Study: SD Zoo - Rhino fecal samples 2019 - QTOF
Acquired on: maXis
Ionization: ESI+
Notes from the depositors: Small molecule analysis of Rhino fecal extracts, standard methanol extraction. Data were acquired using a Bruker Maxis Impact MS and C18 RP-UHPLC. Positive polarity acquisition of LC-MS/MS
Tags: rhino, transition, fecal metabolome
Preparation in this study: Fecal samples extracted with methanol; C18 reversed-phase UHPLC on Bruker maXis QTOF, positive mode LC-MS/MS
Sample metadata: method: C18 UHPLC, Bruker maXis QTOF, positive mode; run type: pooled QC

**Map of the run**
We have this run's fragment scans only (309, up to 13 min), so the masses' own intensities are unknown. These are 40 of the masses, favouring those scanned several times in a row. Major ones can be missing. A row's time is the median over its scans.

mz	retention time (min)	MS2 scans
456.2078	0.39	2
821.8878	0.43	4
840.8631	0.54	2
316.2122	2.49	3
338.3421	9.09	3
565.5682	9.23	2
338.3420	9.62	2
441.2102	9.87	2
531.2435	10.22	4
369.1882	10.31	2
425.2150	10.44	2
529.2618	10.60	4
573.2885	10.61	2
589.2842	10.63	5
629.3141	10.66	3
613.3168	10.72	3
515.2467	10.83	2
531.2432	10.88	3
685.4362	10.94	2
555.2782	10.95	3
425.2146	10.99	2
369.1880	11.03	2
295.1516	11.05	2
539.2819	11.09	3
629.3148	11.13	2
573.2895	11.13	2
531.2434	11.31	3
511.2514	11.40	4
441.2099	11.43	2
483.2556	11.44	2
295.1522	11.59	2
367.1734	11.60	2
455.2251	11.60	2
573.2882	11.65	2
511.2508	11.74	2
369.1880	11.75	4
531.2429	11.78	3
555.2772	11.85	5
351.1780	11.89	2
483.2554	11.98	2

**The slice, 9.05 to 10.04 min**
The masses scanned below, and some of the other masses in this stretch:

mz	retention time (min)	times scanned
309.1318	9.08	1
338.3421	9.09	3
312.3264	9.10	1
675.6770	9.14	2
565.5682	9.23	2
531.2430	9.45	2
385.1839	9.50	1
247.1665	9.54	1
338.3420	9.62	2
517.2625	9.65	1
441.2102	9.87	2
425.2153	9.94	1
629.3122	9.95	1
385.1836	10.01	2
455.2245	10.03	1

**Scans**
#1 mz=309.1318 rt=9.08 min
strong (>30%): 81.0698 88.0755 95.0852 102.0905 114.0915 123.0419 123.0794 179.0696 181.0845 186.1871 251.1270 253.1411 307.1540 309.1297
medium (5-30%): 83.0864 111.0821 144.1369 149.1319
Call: Best ion formula, uncertain: C14H22NaO6+. A better scan would help confirm this. Estimated probability 0.73.
Peak assignments: 309.1297 C14H22NaO6+ (precursor); 253.1411 C12H22NaO4+ (loss of C2O2); 149.1319 C11H17+; 95.0852 C7H11+; 83.0864 C6H11+; 81.0698 C6H9+

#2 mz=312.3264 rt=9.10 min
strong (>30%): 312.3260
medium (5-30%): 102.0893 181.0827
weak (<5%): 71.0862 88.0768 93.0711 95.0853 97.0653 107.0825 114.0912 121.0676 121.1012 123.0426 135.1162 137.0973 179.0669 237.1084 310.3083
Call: Best ion formula, uncertain: C20H42NO+.

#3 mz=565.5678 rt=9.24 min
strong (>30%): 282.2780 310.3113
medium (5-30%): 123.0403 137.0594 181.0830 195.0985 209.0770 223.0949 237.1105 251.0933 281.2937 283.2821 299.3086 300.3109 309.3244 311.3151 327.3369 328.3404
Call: Best ion formula, uncertain: C36H73N2O2+. A better scan would help confirm this.

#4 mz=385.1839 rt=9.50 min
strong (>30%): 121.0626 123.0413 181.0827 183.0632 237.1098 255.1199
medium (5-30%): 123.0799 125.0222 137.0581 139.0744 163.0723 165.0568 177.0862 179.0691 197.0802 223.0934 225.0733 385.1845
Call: Best ion formula, uncertain: C17H30NaO8+. Estimated probability 0.60.
Peak assignments: 385.1845 C17H30NaO8+ (precursor); 225.0733 C9H14NaO5+; 123.0799 C8H11O+

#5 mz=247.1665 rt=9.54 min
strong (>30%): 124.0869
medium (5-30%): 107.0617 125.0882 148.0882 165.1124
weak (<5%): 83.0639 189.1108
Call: Best ion formula, uncertain: C12H19N6+. This spectrum alone may not be enough to confirm it. Estimated probability 0.80.
Peak assignments: 148.0882 C8H10N3+ (loss of C4H9N3); 124.0869 C6H10N3+

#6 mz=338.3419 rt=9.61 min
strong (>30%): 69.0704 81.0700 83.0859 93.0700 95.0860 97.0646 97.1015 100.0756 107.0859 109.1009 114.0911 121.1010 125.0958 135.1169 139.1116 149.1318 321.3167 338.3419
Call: Ion C22H44NO+, likely [M+H]+ of C22H43NO; structure open. Estimated probability 0.96. Class: Fatty Acyls.
Peak assignments: 338.3419 C22H44NO+ (precursor); 321.3167 C22H41O+ (loss of NH3); 149.1318 C11H17+; 139.1116 C9H15O+; 135.1169 C10H15+; 125.0958 C8H13O+; 121.1010 C9H13+; 114.0911 C6H12NO+; 109.1009 C8H13+; 107.0859 C8H11+; 100.0756 C5H10NO+; 97.1015 C7H13+; 97.0646 C6H9O+; 95.0860 C7H11+; 93.0700 C7H9+; 83.0859 C6H11+; 81.0700 C6H9+; 69.0704 C5H9+

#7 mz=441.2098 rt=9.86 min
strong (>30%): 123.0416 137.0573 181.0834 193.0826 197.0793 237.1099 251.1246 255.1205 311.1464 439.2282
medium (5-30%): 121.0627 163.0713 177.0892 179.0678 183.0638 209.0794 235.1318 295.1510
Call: Ion C20H34NaO9+, likely [M+Na]+ of C20H34O9; structure open. A better scan would help confirm this. Estimated probability 0.79.
Peak assignments: 311.1464 C14H24NaO6+

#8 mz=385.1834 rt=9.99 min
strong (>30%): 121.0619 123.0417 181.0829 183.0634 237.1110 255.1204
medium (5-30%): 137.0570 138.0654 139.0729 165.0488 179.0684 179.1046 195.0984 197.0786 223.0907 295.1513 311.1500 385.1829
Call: Best ion formula, uncertain: C17H30NaO8+. Estimated probability 0.60.
Peak assignments: 385.1829 C17H30NaO8+ (precursor); 311.1500 C16H23O6+; 179.1046 C9H16NaO2+; 139.0729 C6H12NaO2+

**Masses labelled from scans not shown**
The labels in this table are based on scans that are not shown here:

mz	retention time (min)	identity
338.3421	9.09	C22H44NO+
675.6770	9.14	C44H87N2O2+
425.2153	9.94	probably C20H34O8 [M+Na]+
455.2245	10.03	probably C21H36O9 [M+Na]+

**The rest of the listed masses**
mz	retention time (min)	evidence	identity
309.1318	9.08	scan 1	tentatively C14H22NaO6+
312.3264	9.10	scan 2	tentatively C20H42NO+
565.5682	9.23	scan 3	tentatively C36H73N2O2+
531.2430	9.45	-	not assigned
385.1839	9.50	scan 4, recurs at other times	tentatively C17H30NaO8+ (perhaps background, or a peak's tail)
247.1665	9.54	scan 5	tentatively C12H19N6+
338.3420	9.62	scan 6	probably C22H43NO [M+H]+
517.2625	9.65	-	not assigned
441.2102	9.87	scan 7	probably C20H34O9 [M+Na]+
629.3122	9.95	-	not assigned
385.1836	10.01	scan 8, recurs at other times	tentatively C17H30NaO8+ (perhaps background, or a peak's tail)